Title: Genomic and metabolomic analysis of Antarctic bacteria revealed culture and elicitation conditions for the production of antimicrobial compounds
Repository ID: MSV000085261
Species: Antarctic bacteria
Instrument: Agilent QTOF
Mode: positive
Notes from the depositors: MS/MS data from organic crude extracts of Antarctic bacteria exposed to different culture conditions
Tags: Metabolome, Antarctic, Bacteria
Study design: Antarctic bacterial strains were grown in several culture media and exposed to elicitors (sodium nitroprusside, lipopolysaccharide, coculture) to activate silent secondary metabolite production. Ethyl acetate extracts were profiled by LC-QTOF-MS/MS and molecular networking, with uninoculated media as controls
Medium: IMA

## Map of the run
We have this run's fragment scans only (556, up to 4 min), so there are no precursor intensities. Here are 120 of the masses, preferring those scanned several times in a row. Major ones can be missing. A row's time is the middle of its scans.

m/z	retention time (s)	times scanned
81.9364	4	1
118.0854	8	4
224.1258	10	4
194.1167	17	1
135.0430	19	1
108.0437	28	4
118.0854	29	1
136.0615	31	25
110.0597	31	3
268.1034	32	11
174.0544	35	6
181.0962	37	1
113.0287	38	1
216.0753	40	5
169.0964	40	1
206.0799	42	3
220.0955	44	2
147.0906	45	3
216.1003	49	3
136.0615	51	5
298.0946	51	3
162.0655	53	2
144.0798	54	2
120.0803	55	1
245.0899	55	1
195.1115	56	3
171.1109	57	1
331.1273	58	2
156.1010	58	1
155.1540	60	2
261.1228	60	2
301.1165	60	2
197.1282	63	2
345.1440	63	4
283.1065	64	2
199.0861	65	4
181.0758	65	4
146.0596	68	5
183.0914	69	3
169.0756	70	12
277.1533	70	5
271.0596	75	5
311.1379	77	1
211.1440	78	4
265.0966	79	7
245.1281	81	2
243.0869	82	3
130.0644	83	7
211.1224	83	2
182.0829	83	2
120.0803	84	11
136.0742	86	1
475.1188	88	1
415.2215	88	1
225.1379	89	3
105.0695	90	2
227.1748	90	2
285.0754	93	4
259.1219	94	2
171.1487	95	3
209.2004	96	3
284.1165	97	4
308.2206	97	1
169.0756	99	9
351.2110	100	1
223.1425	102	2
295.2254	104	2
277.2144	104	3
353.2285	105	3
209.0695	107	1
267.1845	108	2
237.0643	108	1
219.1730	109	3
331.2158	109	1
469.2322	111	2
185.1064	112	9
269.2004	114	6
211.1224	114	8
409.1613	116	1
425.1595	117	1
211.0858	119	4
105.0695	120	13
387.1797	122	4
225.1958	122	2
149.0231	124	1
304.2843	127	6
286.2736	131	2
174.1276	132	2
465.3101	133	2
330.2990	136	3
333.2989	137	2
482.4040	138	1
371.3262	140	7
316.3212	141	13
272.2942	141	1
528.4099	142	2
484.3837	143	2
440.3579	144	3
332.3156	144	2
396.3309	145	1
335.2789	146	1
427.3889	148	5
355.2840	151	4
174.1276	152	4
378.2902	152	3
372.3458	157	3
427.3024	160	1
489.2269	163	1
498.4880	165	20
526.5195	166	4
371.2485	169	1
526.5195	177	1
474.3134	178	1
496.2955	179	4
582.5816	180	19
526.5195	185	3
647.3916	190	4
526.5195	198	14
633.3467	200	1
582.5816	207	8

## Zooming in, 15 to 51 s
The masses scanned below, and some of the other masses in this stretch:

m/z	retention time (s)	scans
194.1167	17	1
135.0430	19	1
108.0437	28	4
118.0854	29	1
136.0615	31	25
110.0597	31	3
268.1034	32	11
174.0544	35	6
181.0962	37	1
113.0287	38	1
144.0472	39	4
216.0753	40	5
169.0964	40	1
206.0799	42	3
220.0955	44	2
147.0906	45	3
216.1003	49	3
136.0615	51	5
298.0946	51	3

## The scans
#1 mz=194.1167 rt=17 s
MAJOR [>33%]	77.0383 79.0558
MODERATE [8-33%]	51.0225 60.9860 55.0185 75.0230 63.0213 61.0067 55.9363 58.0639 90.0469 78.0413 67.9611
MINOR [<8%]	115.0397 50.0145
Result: Ion formula C11H16NO2+; adduct and structure open.
Annotated peaks: 51.0225: C4H3+; 55.0185: C3H3O+; 58.0639: C3H8N+; 63.0213: C5H3+; 77.0383: C6H5+

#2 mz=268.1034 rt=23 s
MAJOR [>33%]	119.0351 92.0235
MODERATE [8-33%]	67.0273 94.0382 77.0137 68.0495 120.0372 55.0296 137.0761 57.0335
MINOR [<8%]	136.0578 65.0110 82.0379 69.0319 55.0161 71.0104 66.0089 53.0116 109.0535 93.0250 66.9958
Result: C10H13N5O4, [M+H]+: Adenosine or an isomer (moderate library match). Nc1ncnc2c1ncn2C1OC(CO)C(O)C1O.
Annotated peaks: 55.0296: C2H3N2+; 67.0273: C3H3N2+; 92.0235: C4H2N3+

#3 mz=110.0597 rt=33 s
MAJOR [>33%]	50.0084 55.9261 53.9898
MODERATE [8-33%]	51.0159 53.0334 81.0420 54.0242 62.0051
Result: Ion formula C6H8NO+; adduct and structure open. Some main peaks are unassigned, so the spectrum may be mixed.

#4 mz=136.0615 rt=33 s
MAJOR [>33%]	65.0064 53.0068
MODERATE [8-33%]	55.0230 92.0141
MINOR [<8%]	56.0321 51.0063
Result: Ion formula probably C5H6N5+. A better scan would help confirm this. Some main peaks are unassigned, so the spectrum may be mixed.

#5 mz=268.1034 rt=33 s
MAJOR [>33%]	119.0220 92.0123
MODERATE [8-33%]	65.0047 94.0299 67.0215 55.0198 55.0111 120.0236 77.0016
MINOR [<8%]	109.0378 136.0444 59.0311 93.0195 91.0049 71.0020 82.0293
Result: Likely Adenosine, Nc1ncnc2c1ncn2C1OC(CO)C(O)C1O (C10H13N5O4, [M+H]+). A better scan would help confirm this.
Structure candidates for C10H13N5O4 [M+H]+, most likely first: Adenosine, Nc1ncnc2c1ncn2C1OC(CO)C(O)C1O: 0.74; none of these: 0.26
Annotated peaks: 94.0299: C5H4NO+

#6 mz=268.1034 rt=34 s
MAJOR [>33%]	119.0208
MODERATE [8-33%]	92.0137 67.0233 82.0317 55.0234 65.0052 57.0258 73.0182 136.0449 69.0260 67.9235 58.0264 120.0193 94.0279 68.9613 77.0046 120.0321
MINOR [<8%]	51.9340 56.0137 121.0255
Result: Likely Adenosine, Nc1ncnc2c1ncn2C1OC(CO)C(O)C1O (C10H13N5O4, [M+H]+). Class: Purine nucleosides. A better scan would help confirm this.
Structure candidates for C10H13N5O4 [M+H]+, most likely first: Adenosine, Nc1ncnc2c1ncn2C1OC(CO)C(O)C1O: 0.74; none of these: 0.26
Annotated peaks: 56.0137: C2H2NO+; 94.0279: C5H4NO+

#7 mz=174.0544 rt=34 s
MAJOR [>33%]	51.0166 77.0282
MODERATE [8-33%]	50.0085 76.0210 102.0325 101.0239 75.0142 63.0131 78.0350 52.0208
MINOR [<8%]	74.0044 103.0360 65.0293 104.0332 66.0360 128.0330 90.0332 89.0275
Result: Ion formula C10H8NO2+; adduct and structure open. A better scan would help confirm this. Some main peaks are unassigned, so the spectrum may be mixed.

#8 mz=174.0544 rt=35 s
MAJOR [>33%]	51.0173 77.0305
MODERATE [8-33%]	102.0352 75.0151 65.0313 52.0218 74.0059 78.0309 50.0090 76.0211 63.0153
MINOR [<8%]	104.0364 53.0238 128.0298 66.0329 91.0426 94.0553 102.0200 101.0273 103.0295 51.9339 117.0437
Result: Ion formula C10H8NO2+; adduct and structure open. A better scan would help confirm this. Some main peaks are unassigned, so the spectrum may be mixed.

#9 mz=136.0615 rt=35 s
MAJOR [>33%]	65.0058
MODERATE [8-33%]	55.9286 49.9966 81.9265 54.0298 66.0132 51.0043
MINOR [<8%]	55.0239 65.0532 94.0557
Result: Ion formula probably C5H6N5+. Some main peaks are unassigned, so the spectrum may be mixed.

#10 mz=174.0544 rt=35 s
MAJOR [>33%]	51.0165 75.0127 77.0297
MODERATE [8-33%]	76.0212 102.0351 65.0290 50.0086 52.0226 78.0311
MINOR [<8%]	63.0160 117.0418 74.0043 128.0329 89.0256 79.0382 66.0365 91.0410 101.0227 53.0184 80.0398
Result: Ion formula C10H8NO2+; adduct and structure open. A better scan would help confirm this. Some main peaks are unassigned, so the spectrum may be mixed.

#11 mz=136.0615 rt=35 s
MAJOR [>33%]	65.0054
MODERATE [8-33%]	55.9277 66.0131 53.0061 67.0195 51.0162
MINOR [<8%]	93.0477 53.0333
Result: Ion formula probably C5H6N5+. Some main peaks are unassigned, so the spectrum may be mixed.

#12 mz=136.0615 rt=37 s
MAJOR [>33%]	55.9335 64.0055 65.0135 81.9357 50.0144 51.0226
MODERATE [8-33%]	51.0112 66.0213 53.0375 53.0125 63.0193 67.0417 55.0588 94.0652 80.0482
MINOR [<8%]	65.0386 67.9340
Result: Ion formula probably C5H6N5+.
Annotated peaks: 53.0125: C2HN2+ loss of C3H5N3; 65.0135: C3HN2+ loss of C2H5N3

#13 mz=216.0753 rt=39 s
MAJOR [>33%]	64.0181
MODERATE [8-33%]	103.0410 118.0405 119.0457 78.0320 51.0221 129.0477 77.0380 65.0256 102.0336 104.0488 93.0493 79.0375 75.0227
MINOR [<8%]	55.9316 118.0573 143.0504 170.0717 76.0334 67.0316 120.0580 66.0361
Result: Ion C11H10N3O2+, likely [M+H]+ of C11H9N3O2; structure open. A better scan would help confirm this.
Annotated peaks: 51.0221: C4H3+; 64.0181: C4H2N+; 77.0380: C6H5+; 78.0320: C5H4N+; 102.0336: C7H4N+; 104.0488: C7H6N+; 118.0405: C6H4N3+ loss of C5H6O2; 170.0717: C10H8N3+ loss of CH2O2

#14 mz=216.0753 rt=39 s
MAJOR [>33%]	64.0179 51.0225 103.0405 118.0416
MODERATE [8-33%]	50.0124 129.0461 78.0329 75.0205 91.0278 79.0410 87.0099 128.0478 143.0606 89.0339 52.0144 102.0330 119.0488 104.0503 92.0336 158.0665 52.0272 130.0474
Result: Ion formula probably C11H10N3O2+. A better scan would help confirm this.
Annotated peaks: 51.0225: C4H3+; 64.0179: C4H2N+; 78.0329: C5H4N+; 89.0339: C2H5N2O2+; 91.0278: C5H3N2+; 102.0330: C7H4N+; 104.0503: C7H6N+; 119.0488: C8H7O+ loss of C3H3N3O; 128.0478: C9H6N+ loss of C2H4N2O2; 143.0606: C9H7N2+ loss of C2H3NO2

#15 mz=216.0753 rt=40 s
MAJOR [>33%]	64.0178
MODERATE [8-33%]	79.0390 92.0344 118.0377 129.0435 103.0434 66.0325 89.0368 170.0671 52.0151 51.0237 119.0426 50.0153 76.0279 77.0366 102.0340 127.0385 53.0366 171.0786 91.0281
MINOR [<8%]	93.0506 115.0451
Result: Ion formula probably C11H10N3O2+. A better scan would help confirm this.
Structure candidates for C11H9N3O2 [M+H]+, most likely first: Pirquinozol, O=c1[nH]c2ccccc2c2cc(CO)nn12: 0.21; none of these: 0.79
Annotated peaks: 51.0237: C4H3+; 64.0178: C4H2N+; 66.0325: C4H4N+; 89.0368: C7H5+; 91.0281: C5H3N2+; 102.0340: C7H4N+; 129.0435: C8H5N2+ loss of C3H5NO2

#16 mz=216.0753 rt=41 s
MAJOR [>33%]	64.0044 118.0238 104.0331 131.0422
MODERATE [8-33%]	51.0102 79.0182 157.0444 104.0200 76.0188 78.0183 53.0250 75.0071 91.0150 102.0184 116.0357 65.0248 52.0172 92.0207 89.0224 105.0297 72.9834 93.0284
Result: Ion formula probably C11H10N3O2+. A better scan would help confirm this. Some main peaks are unassigned, so the spectrum may be mixed.

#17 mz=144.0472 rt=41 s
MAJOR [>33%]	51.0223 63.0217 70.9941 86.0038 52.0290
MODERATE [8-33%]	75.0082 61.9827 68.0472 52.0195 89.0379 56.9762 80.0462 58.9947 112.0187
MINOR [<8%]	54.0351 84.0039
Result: Ion C6H10NOS+, likely [M+H]+ of C6H9NOS; structure open.
Annotated peaks: 51.0223: C4H3+ loss of C2H7NOS; 52.0195: C3H2N+ loss of C3H8OS; 58.9947: C2H3S+ loss of C4H7NO; 63.0217: C5H3+; 70.9941: C3H3S+ loss of C3H7NO

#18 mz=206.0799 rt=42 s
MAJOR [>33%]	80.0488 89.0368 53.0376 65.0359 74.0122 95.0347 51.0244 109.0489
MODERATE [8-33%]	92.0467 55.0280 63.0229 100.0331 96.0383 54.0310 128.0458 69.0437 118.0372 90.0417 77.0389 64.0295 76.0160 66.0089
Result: Ion formula probably C11H12NO3+.
Annotated peaks: 51.0244: C4H3+; 53.0376: C4H5+; 63.0229: C5H3+; 77.0389: C6H5+; 80.0488: C5H6N+; 89.0368: C7H5+

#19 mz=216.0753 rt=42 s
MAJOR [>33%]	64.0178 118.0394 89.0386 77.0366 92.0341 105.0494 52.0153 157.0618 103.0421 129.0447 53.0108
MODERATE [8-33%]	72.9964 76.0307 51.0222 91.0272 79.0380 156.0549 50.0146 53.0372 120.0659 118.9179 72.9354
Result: Ion formula probably C11H10N3O2+. A better scan would help confirm this.
Annotated peaks: 51.0222: C4H3+; 53.0372: C4H5+; 64.0178: C4H2N+; 89.0386: C7H5+; 91.0272: C5H3N2+; 118.0394: C6H4N3+ loss of C5H6O2; 129.0447: C8H5N2+ loss of C3H5NO2; 156.0549: C9H6N3+ loss of C2H4O2

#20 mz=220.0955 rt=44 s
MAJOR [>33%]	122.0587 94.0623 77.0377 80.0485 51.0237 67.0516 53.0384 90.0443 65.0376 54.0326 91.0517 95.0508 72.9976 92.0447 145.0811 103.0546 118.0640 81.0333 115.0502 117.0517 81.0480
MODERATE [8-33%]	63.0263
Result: Ion formula probably C12H14NO3+.
Structure candidates for C12H13NO3 [M+H]+, most likely first: [1-[5-(furan-2-yl)-1,2-oxazol-3-yl]cyclobutyl]methanol, OCC1(c2cc(-c3ccco3)on2)CCC1: 0.10; none of these: 0.90
Annotated peaks: 51.0237: C4H3+; 53.0384: C4H5+; 54.0326: C3H4N+; 65.0376: C5H5+; 77.0377: C6H5+; 80.0485: C5H6N+; 81.0333: C5H5O+; 103.0546: C8H7+; 118.0640: C8H8N+; 122.0587: C7H8NO+ loss of C5H6O2

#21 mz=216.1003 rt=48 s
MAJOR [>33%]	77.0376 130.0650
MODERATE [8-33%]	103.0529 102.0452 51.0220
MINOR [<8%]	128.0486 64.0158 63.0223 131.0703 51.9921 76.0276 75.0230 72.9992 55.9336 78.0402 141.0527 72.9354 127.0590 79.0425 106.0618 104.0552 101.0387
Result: Ion C13H14NO2+, likely [M+H]+ of C13H13NO2; structure open.
Structure candidates for C13H13NO2 [M+H]+, most likely first: prop-2-enyl 2-(1H-indol-3-yl)acetate, C=CCOC(=O)Cc1c[nH]c2ccccc12: 0.10; none of these: 0.90
Annotated peaks: 51.0220: C4H3+; 63.0223: C5H3+; 77.0376: C6H5+; 103.0529: C8H7+; 128.0486: C9H6N+ loss of C4H8O2; 130.0650: C9H8N+ loss of C4H6O2

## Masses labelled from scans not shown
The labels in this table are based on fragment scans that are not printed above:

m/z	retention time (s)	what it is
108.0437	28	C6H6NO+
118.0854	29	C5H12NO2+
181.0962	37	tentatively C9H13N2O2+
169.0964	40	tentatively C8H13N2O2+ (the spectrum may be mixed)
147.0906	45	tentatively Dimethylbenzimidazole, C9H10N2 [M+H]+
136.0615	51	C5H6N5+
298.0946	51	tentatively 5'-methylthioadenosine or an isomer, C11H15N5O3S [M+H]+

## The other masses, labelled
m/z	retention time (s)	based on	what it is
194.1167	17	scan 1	C11H16NO2+
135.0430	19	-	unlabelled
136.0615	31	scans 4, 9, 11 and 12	tentatively C5H6N5+ (the spectrum may be mixed)
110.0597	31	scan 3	probably C6H8NO+ (the spectrum may be mixed)
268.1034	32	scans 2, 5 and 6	likely Adenosine, C10H13N5O4 [M+H]+
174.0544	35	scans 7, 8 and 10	probably C10H8NO2+ (the spectrum may be mixed)
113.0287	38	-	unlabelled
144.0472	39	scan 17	probably C6H9NOS [M+H]+
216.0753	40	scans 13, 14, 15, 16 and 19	probably C11H9N3O2 [M+H]+
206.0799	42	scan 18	tentatively C11H12NO3+
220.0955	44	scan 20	tentatively C12H14NO3+
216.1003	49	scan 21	probably C13H13NO2 [M+H]+